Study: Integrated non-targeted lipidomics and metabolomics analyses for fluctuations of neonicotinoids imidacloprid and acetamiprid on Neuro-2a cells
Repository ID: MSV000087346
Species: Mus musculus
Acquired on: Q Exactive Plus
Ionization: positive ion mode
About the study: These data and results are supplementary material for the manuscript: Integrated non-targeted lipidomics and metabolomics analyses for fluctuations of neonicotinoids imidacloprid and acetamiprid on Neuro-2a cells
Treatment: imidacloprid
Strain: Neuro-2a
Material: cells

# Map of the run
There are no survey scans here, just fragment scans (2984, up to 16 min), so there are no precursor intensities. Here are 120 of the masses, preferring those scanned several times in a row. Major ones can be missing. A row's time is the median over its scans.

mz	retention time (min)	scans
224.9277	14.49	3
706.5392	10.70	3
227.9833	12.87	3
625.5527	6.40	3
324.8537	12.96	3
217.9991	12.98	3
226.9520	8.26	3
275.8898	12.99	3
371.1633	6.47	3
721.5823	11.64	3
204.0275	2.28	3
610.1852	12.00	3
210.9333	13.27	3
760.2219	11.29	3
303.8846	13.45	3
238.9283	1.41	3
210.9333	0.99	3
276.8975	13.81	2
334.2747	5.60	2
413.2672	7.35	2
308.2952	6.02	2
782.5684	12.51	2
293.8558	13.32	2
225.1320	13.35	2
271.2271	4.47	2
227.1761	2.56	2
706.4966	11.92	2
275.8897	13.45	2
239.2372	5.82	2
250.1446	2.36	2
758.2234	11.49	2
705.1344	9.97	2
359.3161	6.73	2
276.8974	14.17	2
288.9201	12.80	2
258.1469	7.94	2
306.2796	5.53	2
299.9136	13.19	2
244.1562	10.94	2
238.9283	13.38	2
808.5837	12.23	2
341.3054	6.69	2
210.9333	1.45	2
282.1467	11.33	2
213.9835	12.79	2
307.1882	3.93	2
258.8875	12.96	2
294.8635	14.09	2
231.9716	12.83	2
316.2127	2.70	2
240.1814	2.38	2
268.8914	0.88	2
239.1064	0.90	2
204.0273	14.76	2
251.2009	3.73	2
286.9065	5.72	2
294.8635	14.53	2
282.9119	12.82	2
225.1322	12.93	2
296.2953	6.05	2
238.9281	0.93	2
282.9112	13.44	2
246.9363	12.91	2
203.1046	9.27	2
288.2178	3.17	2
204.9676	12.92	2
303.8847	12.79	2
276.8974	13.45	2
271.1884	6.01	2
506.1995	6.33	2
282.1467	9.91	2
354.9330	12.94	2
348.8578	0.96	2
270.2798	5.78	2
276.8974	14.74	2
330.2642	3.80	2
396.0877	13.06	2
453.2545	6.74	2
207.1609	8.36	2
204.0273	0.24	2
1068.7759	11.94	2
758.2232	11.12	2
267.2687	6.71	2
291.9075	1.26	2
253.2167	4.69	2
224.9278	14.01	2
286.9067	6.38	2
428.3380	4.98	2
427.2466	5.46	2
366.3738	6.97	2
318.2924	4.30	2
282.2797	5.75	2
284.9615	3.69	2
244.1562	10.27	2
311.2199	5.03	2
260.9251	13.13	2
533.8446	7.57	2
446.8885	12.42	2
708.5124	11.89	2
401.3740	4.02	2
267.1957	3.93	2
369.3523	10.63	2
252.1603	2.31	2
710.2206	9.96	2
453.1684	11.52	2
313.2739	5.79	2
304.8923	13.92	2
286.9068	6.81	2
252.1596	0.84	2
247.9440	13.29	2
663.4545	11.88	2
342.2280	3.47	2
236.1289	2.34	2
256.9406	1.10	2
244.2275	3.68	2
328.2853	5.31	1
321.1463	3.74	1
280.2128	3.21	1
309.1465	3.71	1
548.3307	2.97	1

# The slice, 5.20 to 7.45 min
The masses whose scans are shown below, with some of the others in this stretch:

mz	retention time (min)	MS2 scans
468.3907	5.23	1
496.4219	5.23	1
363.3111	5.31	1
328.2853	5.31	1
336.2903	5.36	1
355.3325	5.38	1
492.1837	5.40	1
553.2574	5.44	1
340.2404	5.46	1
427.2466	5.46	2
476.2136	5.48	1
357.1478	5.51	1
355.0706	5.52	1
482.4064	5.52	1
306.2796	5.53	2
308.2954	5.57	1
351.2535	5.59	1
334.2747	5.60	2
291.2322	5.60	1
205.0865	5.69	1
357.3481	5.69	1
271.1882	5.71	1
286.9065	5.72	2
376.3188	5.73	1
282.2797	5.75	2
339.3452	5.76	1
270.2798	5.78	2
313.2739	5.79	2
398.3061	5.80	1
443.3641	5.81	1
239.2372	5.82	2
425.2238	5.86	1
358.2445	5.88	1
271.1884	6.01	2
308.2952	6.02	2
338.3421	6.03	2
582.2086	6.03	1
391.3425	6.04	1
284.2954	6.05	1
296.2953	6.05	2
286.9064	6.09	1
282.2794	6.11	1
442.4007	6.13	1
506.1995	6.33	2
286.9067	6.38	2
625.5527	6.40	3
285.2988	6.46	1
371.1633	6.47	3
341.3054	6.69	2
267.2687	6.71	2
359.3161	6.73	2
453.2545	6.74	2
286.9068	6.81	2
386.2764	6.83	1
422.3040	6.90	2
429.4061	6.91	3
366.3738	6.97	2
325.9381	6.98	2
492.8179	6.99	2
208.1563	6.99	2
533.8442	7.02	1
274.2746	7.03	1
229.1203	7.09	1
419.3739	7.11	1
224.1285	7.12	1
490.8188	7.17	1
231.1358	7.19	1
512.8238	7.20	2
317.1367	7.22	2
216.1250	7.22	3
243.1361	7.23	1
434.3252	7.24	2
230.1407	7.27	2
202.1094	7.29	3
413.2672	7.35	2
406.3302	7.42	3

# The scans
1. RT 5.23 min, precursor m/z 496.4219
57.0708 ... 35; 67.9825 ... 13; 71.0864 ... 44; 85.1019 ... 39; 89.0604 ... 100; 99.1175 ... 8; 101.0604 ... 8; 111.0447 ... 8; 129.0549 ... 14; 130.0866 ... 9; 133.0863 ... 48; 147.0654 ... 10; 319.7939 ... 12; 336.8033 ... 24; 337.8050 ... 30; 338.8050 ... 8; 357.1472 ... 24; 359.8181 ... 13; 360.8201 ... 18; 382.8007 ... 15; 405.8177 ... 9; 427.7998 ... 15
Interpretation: Likely formula C26H54O7 ([M+NH4]+, ion C26H58NO7+). Likely class: Organooxygen compounds.
Possible structures for C26H54O7 [M+NH4]+ (probability): 3,6,9,12,15,18-Hexaoxadotriacontan-1-ol, CCCCCCCCCCCCCCOCCOCCOCCOCCOCCOCCO, p=39%; CCCCCCCCCCOCCOCCOCCOCCOCCOCCCCCCO, p=4%; CCCCCCCCOCCOCCOCCOCCOCCOCCOCCCCCC, p=4%; CCCCCCCCCCOCCOCCOCCOCCOCCOCCOCCCC, p=3%; none of these, p=50%
Peaks: 57.0708 = C4H9+; 71.0864 = C5H11+; 85.1019 = C6H13+; 99.1175 = C7H15+; 101.0604 = C5H9O2+; 111.0447 = C6H7O2+; 129.0549 = C6H9O3+; 147.0654 = C6H11O4+

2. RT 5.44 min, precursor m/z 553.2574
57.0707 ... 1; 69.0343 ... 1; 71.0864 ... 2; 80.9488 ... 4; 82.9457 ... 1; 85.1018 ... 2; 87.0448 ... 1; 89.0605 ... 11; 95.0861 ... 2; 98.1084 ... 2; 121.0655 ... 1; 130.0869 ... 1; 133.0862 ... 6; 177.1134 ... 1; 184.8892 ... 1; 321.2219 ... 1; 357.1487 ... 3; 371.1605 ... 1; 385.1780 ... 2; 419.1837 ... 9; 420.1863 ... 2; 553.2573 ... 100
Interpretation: Fragments with one fitting formula: 130.0869 C6H12NO2+, 121.0655 C8H9O+, 95.0861 C7H11+, 89.0605 C4H9O2+, 87.0448 C4H7O2+, 85.1018 C6H13+, 71.0864 C5H11+, 69.0343 C4H5O+, 57.0707 C4H9+.

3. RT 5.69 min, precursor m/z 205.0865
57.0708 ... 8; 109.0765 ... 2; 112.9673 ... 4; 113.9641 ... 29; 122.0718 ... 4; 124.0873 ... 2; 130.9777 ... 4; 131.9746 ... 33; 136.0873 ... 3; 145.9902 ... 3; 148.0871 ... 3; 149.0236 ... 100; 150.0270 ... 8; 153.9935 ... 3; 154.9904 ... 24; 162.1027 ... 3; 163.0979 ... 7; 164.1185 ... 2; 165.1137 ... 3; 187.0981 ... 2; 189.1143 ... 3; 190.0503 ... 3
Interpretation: Tentatively Monobutyl phthalate, CCCCOC(=O)c1ccccc1C(=O)O or a related isomer (C12H14O4, [M+H-H2O]+).
Possible structures for C12H14O4 [M+H-H2O]+ (probability): Monobutyl phthalate, CCCCOC(=O)c1ccccc1C(=O)O, p=33%; none of these, p=67%
Peaks: 57.0708 = C4H9+ (loss of C8H4O3); 149.0236 = C8H5O3+ (loss of C4H8)

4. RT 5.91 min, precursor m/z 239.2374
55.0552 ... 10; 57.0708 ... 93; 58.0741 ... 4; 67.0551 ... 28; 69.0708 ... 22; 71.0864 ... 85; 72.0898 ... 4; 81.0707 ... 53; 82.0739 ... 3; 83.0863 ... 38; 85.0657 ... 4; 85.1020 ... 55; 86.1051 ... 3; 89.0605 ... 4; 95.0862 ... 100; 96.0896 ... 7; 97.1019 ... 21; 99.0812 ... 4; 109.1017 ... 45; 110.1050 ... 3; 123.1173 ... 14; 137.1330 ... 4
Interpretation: Composition C16H31O+; not identified further. Likely class: Fatty Acyls.
Peaks: 55.0552 = C4H7+ (loss of C12H24O); 57.0708 = C4H9+ (loss of C12H22O); 67.0551 = C5H7+ (loss of C11H24O); 69.0708 = C5H9+ (loss of C11H22O); 71.0864 = C5H11+ (loss of C11H20O); 81.0707 = C6H9+ (loss of C10H22O); 83.0863 = C6H11+ (loss of C10H20O); 85.0657 = C5H9O+ (loss of C11H22); 85.1020 = C6H13+ (loss of C10H18O); 95.0862 = C7H11+ (loss of C9H20O); 97.1019 = C7H13+ (loss of C9H18O); 99.0812 = C6H11O+ (loss of C10H20); 109.1017 = C8H13+ (loss of C8H18O); 123.1173 = C9H15+ (loss of C7H16O)

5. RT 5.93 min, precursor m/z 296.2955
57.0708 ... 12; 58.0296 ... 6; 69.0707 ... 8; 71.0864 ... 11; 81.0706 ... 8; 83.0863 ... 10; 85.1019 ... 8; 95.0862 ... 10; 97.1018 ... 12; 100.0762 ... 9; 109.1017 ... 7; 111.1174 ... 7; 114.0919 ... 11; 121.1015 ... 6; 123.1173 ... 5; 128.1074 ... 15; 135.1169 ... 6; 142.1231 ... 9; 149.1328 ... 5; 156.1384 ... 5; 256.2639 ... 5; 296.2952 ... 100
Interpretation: Composition C19H38NO+; not identified further.
Peaks: 57.0708 = C4H9+; 58.0296 = C2H4NO+; 69.0707 = C5H9+; 71.0864 = C5H11+; 81.0706 = C6H9+; 83.0863 = C6H11+; 85.1019 = C6H13+; 95.0862 = C7H11+; 97.1018 = C7H13+ (loss of C12H25NO); 100.0762 = C5H10NO+ (loss of C14H28); 109.1017 = C8H13+ (loss of C11H25NO); 111.1174 = C8H15+ (loss of C11H23NO); 114.0919 = C6H12NO+ (loss of C13H26); 121.1015 = C9H13+; 123.1173 = C9H15+ (loss of C10H23NO); 128.1074 = C7H14NO+ (loss of C12H24); 135.1169 = C10H15+; 142.1231 = C8H16NO+ (loss of C11H22); 149.1328 = C11H17+; 156.1384 = C9H18NO+ (loss of C10H20); 256.2639 = C16H34NO+ (loss of C3H4); 296.2952 = C19H38NO+ precursor

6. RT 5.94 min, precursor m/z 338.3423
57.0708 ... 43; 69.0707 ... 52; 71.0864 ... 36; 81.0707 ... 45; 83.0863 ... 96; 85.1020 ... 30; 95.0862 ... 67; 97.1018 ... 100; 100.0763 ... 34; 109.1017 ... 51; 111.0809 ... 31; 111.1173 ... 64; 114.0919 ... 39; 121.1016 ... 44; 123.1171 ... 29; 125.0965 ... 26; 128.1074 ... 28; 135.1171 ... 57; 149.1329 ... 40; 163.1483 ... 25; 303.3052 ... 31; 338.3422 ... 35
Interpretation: Composition C22H44NO+; not identified further. Likely class: Fatty Acyls.
Peaks: 57.0708 = C4H9+; 69.0707 = C5H9+; 71.0864 = C5H11+; 81.0707 = C6H9+; 83.0863 = C6H11+; 85.1020 = C6H13+; 95.0862 = C7H11+; 97.1018 = C7H13+; 100.0763 = C5H10NO+; 109.1017 = C8H13+; 111.0809 = C7H11O+; 111.1173 = C8H15+; 114.0919 = C6H12NO+; 121.1016 = C9H13+; 123.1171 = C9H15+; 125.0965 = C8H13O+; 128.1074 = C7H14NO+; 135.1171 = C10H15+; 149.1329 = C11H17+; 163.1483 = C12H19+; 303.3052 = C22H39+ (loss of H2O + NH3); 338.3422 = C22H44NO+ precursor

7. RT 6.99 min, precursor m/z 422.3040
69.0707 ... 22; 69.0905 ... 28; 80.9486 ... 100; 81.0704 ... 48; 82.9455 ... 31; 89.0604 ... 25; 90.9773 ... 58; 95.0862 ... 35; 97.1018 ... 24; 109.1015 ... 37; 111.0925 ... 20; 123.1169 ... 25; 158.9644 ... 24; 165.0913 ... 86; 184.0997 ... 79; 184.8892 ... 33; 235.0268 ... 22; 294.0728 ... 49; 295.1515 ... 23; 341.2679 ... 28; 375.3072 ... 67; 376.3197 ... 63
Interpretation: Fragments with one fitting formula: 123.1169 C9H15+, 111.0925 C6H11N2+, 109.1015 C8H13+, 97.1018 C7H13+, 95.0862 C7H11+, 89.0604 C4H9O2+, 81.0704 C6H9+, 69.0707 C5H9+.

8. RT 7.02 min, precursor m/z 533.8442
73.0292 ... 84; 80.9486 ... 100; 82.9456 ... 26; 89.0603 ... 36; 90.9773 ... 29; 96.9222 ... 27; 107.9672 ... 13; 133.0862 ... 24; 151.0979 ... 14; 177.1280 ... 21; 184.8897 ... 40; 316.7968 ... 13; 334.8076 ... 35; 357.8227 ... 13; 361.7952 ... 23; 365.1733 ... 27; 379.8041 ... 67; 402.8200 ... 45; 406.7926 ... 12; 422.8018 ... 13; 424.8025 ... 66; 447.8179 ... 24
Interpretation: Reads as inorganic or metal-containing ion.

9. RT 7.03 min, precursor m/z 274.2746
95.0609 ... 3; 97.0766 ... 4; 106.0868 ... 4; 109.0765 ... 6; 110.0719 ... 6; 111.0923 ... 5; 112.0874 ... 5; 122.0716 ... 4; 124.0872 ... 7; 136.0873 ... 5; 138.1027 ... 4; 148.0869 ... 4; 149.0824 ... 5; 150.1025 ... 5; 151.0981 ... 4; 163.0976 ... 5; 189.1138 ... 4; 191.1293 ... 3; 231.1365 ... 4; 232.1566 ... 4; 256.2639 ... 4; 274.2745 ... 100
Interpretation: Ion formula probably C16H36NO2+.

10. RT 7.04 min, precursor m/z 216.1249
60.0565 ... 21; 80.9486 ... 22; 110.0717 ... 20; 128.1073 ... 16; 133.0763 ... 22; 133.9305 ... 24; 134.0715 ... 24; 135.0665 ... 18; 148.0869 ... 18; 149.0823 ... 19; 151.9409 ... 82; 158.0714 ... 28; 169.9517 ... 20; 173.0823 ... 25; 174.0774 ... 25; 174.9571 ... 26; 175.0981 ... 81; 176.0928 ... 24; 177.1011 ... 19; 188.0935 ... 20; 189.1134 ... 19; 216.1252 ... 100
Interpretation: Ion formula probably C11H14N5+. The call may need more than this one scan.
Peaks: 110.0717 = C5H8N3+ (loss of C6H6N2); 133.0763 = C8H9N2+ (loss of C3H5N3); 134.0715 = C7H8N3+ (loss of C4H6N2); 135.0665 = C6H7N4+ (loss of C5H7N); 148.0869 = C8H10N3+ (loss of C3H4N2); 149.0823 = C7H9N4+ (loss of C4H5N); 158.0714 = C9H8N3+ (loss of C2H6N2); 173.0823 = C9H9N4+ (loss of C2H5N); 174.0774 = C8H8N5+ (loss of C3H6); 175.0981 = C9H11N4+ (loss of C2H3N); 188.0935 = C9H10N5+ (loss of C2H4); 189.1134 = C10H13N4+ (loss of HCN); 216.1252 = C11H14N5+ precursor

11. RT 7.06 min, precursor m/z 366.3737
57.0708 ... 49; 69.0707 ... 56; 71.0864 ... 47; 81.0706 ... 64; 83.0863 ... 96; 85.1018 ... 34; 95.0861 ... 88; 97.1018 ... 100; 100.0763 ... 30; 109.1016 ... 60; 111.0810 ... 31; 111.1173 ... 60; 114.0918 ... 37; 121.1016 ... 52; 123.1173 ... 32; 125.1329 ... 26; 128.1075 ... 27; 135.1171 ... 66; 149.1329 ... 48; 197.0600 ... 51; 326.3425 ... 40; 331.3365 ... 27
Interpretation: Probably FA 24:1 amide, C24H47NO, as [M+H]+.
Peaks: 57.0708 = C4H9+; 69.0707 = C5H9+; 71.0864 = C5H11+; 81.0706 = C6H9+; 83.0863 = C6H11+; 85.1018 = C6H13+; 95.0861 = C7H11+; 97.1018 = C7H13+; 100.0763 = C5H10NO+; 109.1016 = C8H13+; 111.0810 = C7H11O+; 111.1173 = C8H15+; 114.0918 = C6H12NO+; 121.1016 = C9H13+; 123.1173 = C9H15+; 125.1329 = C9H17+; 128.1075 = C7H14NO+; 135.1171 = C10H15+; 149.1329 = C11H17+; 326.3425 = C21H44NO+ (loss of C3H4); 331.3365 = C24H43+ (loss of H2O + NH3)

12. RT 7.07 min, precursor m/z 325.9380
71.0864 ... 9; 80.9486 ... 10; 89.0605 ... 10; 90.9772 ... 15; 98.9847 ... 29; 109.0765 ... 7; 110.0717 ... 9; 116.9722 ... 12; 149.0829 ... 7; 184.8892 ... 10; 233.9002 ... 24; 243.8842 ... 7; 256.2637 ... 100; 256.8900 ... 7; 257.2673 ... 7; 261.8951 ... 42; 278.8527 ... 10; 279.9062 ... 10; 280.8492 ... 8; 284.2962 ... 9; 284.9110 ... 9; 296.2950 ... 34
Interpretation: Reads as inorganic or metal-containing ion. This scan alone may not settle the call.

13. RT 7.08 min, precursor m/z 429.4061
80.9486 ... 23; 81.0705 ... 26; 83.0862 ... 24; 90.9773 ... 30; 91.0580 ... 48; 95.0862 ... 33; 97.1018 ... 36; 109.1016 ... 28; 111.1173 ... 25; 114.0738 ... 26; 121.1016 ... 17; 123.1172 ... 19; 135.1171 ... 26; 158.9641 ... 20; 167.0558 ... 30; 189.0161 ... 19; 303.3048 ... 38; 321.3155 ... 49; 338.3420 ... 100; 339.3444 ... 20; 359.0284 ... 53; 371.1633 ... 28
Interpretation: Ion formula probably C25H53N2O3+.
Peaks: 81.0705 = C6H9+; 83.0862 = C6H11+; 95.0862 = C7H11+; 97.1018 = C7H13+; 109.1016 = C8H13+; 111.1173 = C8H15+; 121.1016 = C9H13+; 123.1172 = C9H15+; 135.1171 = C10H15+; 303.3048 = C22H39+; 321.3155 = C22H41O+; 338.3420 = C22H44NO+ (loss of C3H9NO2)

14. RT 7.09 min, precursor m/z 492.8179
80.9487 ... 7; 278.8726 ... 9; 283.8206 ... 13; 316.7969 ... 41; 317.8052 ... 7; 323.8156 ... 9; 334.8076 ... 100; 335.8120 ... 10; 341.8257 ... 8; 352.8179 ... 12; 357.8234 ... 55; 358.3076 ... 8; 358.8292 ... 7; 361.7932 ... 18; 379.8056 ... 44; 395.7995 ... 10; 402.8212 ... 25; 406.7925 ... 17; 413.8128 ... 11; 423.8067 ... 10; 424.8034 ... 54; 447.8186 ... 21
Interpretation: Reads as inorganic or metal-containing ion.

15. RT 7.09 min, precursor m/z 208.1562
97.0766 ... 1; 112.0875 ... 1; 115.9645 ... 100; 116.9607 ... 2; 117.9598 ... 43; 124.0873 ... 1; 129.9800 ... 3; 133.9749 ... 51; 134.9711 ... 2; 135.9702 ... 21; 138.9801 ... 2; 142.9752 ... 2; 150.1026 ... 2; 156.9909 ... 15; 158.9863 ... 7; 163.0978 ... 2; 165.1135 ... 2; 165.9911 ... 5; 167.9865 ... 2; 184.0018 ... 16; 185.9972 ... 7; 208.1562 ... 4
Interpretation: Ion formula probably C10H18N5+. The call may need more than this one scan. Some main peaks are unassigned, so the spectrum may be mixed.

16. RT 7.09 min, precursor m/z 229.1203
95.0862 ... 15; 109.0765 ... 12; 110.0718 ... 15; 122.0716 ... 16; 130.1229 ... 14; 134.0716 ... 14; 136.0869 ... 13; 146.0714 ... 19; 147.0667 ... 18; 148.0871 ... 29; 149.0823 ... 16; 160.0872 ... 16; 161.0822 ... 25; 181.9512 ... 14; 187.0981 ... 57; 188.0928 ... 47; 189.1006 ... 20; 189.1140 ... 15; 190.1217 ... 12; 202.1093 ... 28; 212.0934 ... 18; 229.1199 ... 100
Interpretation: Ion formula probably C11H13N6+. The call may need more than this one scan.
Peaks: 95.0862 = C7H11+ (loss of C4H2N6); 109.0765 = C6H9N2+ (loss of C5H4N4); 110.0718 = C5H8N3+ (loss of C6H5N3); 122.0716 = C6H8N3+ (loss of C5H5N3); 134.0716 = C7H8N3+ (loss of C4H5N3); 136.0869 = C7H10N3+ (loss of C4H3N3); 146.0714 = C8H8N3+ (loss of C3H5N3); 147.0667 = C7H7N4+ (loss of C4H6N2); 148.0871 = C8H10N3+ (loss of C3H3N3); 149.0823 = C7H9N4+ (loss of C4H4N2); 160.0872 = C9H10N3+ (loss of C2H3N3); 161.0822 = C8H9N4+ (loss of C3H4N2); 187.0981 = C10H11N4+ (loss of CH2N2); 189.1140 = C10H13N4+ (loss of CN2); 202.1093 = C10H12N5+ (loss of HCN); 212.0934 = C11H10N5+ (loss of NH3); 229.1199 = C11H13N6+ precursor

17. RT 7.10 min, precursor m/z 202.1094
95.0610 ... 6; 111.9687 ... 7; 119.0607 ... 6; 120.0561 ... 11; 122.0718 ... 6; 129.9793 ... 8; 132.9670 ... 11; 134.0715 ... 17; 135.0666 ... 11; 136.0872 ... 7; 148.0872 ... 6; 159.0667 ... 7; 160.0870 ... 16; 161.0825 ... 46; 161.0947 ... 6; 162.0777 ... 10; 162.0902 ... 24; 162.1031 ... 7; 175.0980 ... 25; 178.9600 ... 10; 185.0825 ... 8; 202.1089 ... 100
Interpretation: Ion formula probably C10H12N5+. The call may need more than this one scan.
Peaks: 95.0610 = C5H7N2+ (loss of C5H5N3); 119.0607 = C7H7N2+ (loss of C3H5N3); 120.0561 = C6H6N3+ (loss of C4H6N2); 122.0718 = C6H8N3+ (loss of C4H4N2); 134.0715 = C7H8N3+ (loss of C3H4N2); 135.0666 = C6H7N4+ (loss of C4H5N); 136.0872 = C7H10N3+ (loss of C3H2N2); 148.0872 = C8H10N3+ (loss of C2H2N2); 159.0667 = C8H7N4+ (loss of C2H5N); 160.0870 = C9H10N3+ (loss of CH2N2); 161.0825 = C8H9N4+ (loss of C2H3N); 161.0947 = C9H11N3+•; 162.0777 = C7H8N5+ (loss of C3H4); 162.0902 = C8H10N4+•; 162.1031 = C9H12N3+ (loss of CN2); 175.0980 = C9H11N4+ (loss of HCN); 185.0825 = C10H9N4+ (loss of NH3); 202.1089 = C10H12N5+ precursor

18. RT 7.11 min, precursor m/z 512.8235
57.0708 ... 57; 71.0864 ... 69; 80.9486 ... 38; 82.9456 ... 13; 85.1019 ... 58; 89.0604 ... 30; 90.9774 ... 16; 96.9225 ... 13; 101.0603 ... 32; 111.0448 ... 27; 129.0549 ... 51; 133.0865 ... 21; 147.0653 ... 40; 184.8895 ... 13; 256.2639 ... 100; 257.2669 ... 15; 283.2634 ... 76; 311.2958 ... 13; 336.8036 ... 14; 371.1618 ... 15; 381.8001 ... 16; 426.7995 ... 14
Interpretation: Fragments with one fitting formula: 133.0865 C6H13O3+, 111.0448 C6H7O2+, 101.0603 C5H9O2+, 89.0604 C4H9O2+, 85.1019 C6H13+, 71.0864 C5H11+, 57.0708 C4H9+.

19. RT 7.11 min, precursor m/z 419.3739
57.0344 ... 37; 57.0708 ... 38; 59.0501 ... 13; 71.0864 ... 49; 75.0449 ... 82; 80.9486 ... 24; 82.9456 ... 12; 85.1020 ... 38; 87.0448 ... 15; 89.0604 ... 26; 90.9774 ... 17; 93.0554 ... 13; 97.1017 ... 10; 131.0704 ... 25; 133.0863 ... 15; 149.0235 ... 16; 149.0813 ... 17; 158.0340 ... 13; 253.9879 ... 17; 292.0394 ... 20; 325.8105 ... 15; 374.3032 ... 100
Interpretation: Composition C24H51O5+; not identified further. Likely class: Glycerolipids.
Peaks: 57.0344 = C3H5O+; 57.0708 = C4H9+; 59.0501 = C3H7O+; 71.0864 = C5H11+; 75.0449 = C3H7O2+; 85.1020 = C6H13+; 87.0448 = C4H7O2+; 93.0554 = C3H9O3+; 97.1017 = C7H13+; 131.0704 = C6H11O3+; 149.0813 = C6H13O4+

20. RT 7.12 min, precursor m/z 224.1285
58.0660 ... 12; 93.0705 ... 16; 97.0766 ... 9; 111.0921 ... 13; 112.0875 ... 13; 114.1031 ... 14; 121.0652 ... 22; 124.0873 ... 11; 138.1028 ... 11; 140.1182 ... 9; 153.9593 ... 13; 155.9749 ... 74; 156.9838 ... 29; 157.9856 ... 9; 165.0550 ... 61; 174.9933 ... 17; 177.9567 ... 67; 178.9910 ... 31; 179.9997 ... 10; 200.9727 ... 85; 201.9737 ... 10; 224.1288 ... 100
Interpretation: Ion formula probably C12H18NO3+. Some main peaks are unassigned, so the spectrum may be mixed.

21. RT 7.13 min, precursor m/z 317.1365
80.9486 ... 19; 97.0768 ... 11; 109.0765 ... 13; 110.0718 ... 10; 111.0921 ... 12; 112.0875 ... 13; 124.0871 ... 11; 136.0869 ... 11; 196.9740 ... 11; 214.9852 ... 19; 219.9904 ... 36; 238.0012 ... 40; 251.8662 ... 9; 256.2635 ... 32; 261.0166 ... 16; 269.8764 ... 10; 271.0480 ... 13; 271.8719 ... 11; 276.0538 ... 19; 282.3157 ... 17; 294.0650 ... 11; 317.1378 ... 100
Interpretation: Fragments with one fitting formula: 136.0869 C7H10N3+, 124.0871 C6H10N3+, 112.0875 C5H10N3+, 111.0921 C6H11N2+, 110.0718 C5H8N3+, 109.0765 C6H9N2+, 97.0768 C5H9N2+.

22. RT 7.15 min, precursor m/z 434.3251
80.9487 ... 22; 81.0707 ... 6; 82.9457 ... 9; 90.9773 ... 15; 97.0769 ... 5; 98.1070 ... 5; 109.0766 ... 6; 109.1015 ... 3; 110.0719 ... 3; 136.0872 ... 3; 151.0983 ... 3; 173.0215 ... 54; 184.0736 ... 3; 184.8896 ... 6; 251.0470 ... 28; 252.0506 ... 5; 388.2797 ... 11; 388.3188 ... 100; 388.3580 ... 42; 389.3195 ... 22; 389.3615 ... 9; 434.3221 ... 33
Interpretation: Fragments with one fitting formula: 109.0766 C6H9N2+, 81.0707 C6H9+.

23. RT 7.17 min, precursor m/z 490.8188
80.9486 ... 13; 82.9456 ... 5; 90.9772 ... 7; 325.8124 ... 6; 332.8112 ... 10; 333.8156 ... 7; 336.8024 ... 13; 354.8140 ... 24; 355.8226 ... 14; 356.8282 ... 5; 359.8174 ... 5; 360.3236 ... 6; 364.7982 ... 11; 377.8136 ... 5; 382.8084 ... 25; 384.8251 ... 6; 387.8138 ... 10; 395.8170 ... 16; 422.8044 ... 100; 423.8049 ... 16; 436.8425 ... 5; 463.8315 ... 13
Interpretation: Reads as inorganic or metal-containing ion.

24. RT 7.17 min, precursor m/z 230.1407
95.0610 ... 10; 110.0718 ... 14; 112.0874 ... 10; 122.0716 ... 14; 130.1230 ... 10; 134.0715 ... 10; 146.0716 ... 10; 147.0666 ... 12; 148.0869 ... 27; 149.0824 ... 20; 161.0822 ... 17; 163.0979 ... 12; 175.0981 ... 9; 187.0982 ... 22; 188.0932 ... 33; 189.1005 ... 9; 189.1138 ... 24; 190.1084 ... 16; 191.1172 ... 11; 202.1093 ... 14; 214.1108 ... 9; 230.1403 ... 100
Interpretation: Ion formula probably C12H16N5+. The call may need more than this one scan.
Peaks: 95.0610 = C5H7N2+ (loss of C7H9N3); 110.0718 = C5H8N3+ (loss of C7H8N2); 112.0874 = C5H10N3+ (loss of C7H6N2); 122.0716 = C6H8N3+ (loss of C6H8N2); 134.0715 = C7H8N3+ (loss of C5H8N2); 146.0716 = C8H8N3+ (loss of C4H8N2); 147.0666 = C7H7N4+ (loss of C5H9N); 148.0869 = C8H10N3+ (loss of C4H6N2); 149.0824 = C7H9N4+ (loss of C5H7N); 161.0822 = C8H9N4+ (loss of C4H7N); 163.0979 = C8H11N4+ (loss of C4H5N); 175.0981 = C9H11N4+ (loss of C3H5N); 187.0982 = C10H11N4+ (loss of C2H5N); 188.0932 = C9H10N5+ (loss of C3H6); 189.1138 = C10H13N4+ (loss of C2H3N); 191.1172 = C9H13N5+•; 202.1093 = C10H12N5+ (loss of C2H4); 230.1403 = C12H16N5+ precursor

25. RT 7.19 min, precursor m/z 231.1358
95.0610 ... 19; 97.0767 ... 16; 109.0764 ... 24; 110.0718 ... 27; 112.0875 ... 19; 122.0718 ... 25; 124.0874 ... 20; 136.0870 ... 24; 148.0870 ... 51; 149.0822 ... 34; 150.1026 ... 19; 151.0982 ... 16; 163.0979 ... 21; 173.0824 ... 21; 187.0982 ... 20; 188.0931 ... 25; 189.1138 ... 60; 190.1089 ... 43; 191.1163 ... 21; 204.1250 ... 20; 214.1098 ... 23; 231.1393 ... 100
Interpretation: Precursor loses NH3 to 214.1098, HCN to 204.1250. Formula candidates: C11H15N6+, score 0.76. Under C11H15N6+: peaks explained: 214.1098 C11H12N5+, 204.1250 C10H14N5+, 190.1089 C9H12N5+, 189.1138 C10H13N4+, 188.0931 C9H10N5+, 187.0982 C10H11N4+, 173.0824 C9H9N4+, 163.0979 C8H11N4+, 151.0982 C7H11N4+, 150.1026 C8H12N3+, 149.0822 C7H9N4+, 148.0870 C8H10N3+, 136.0870 C7H10N3+, 124.0874 C6H10N3+, 122.0718 C6H8N3+, 112.0875 C5H10N3+, 110.0718 C5H8N3+, 109.0764 C6H9N2+, 97.0767 C5H9N2+, 95.0610 C5H7N2+.

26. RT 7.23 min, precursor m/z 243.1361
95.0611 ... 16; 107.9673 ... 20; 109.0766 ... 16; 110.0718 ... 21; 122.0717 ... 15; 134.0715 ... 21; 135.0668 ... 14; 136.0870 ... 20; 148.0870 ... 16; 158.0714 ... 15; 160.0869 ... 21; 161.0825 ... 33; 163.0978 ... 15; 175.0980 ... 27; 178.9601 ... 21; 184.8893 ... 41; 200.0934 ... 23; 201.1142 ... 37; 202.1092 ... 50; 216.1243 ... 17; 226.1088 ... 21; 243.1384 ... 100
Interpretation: Fragments with one fitting formula: 158.0714 C9H8N3+, 148.0870 C8H10N3+, 136.0870 C7H10N3+, 134.0715 C7H8N3+, 122.0717 C6H8N3+, 110.0718 C5H8N3+, 109.0766 C6H9N2+, 95.0611 C5H7N2+.

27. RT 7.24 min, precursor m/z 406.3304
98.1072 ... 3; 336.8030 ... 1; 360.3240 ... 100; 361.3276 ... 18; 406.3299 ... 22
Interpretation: Ion formula probably C23H45NNaO3+. This scan alone may not settle the call.
Possible structures for C23H45NO3 [M+Na]+ (probability): Serinolamide A, CCCCCCCCCCCCCC=CCCC(=O)N(C)C(CO)COC, p=21%; 11-(dodecanoylamino)undecanoic acid, CCCCCCCCCCCC(=O)NCCCCCCCCCCC(=O)O, p=3%; none of these, p=76%
Peaks: 360.3240 = C22H43NNaO+ (loss of CH2O2); 406.3299 = C23H45NNaO3+ precursor

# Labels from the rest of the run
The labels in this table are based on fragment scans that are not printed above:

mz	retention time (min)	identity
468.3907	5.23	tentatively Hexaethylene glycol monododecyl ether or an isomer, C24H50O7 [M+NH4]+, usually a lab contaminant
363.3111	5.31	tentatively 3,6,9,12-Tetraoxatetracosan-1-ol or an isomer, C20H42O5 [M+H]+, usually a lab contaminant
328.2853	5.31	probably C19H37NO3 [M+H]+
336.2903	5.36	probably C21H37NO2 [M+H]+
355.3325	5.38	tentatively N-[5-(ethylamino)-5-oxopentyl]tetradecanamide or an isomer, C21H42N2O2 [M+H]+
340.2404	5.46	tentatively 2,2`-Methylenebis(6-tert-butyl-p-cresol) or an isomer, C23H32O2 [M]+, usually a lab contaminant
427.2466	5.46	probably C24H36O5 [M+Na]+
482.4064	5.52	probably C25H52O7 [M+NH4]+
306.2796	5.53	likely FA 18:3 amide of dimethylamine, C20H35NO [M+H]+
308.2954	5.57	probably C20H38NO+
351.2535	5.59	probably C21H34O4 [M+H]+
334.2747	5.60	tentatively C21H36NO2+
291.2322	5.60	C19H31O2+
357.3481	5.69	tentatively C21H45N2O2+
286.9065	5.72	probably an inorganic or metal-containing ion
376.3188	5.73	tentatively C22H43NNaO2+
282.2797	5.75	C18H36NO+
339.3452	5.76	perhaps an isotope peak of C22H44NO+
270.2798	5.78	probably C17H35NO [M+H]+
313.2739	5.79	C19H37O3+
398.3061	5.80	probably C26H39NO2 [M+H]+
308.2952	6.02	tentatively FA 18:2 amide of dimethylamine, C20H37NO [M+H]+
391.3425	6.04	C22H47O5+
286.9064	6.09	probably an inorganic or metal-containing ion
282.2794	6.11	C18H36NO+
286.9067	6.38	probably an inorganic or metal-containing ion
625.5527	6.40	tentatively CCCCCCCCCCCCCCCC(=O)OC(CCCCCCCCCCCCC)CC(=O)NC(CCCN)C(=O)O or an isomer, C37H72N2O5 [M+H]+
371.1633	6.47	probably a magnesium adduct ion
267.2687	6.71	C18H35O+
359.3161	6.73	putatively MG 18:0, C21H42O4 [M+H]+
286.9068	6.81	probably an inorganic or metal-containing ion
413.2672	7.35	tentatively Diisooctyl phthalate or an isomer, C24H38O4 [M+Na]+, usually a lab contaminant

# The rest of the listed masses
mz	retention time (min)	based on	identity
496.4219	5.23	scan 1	probably C26H54O7 [M+NH4]+
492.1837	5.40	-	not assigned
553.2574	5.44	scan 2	not assigned
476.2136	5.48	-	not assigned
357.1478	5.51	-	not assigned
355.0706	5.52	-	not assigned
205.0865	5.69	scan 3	tentatively Monobutyl phthalate or an isomer, C12H14O4 [M+H-H2O]+, usually a lab contaminant
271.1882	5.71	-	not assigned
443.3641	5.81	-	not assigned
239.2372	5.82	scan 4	C16H31O+
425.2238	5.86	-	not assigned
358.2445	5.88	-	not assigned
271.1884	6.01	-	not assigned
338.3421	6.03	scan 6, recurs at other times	C22H44NO+ (perhaps background, or a peak's tail)
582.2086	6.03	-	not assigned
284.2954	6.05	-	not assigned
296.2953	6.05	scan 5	C19H38NO+
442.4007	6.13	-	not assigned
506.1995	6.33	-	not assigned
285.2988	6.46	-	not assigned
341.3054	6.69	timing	probably [M+H-H2O]+ of the molecule that gives 359.3161 (putatively MG 18:0)
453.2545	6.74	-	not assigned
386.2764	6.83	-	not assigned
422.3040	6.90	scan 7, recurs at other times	not assigned (perhaps background, or a peak's tail)
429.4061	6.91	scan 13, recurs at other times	tentatively C25H53N2O3+ (perhaps background, or a peak's tail)
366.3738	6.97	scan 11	likely FA 24:1 amide, C24H47NO [M+H]+, usually a lab contaminant
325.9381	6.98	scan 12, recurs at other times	probably an inorganic or metal-containing ion (perhaps background, or a peak's tail)
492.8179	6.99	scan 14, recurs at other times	probably an inorganic or metal-containing ion (perhaps background, or a peak's tail)
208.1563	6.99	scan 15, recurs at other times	tentatively C10H18N5+ (the spectrum may be mixed) (perhaps background, or a peak's tail)
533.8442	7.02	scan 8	probably an inorganic or metal-containing ion
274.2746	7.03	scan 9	tentatively C16H36NO2+
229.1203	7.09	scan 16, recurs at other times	tentatively C11H13N6+ (perhaps background, or a peak's tail)
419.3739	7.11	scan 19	C24H51O5+
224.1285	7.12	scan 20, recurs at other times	tentatively C12H18NO3+ (the spectrum may be mixed) (perhaps background, or a peak's tail)
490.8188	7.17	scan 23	probably an inorganic or metal-containing ion
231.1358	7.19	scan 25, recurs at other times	not assigned (perhaps background, or a peak's tail)
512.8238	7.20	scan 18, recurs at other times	not assigned (perhaps background, or a peak's tail)
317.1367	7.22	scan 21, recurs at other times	not assigned (perhaps background, or a peak's tail)
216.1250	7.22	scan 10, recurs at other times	tentatively C11H14N5+ (perhaps background, or a peak's tail)
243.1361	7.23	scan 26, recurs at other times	not assigned (perhaps background, or a peak's tail)
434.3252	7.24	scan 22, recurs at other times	not assigned (perhaps background, or a peak's tail)
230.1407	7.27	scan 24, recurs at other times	tentatively C12H16N5+ (perhaps background, or a peak's tail)
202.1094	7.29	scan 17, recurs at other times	tentatively C10H12N5+ (perhaps background, or a peak's tail)
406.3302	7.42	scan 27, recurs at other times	tentatively C23H45NNaO3+ (perhaps background, or a peak's tail)

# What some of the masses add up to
- At 6.73 min, 2 masses probably come from one molecule, putatively MG 18:0 (C21H42O4): 359.3161 [M+H]+ and 341.3054 [M+H-H2O]+.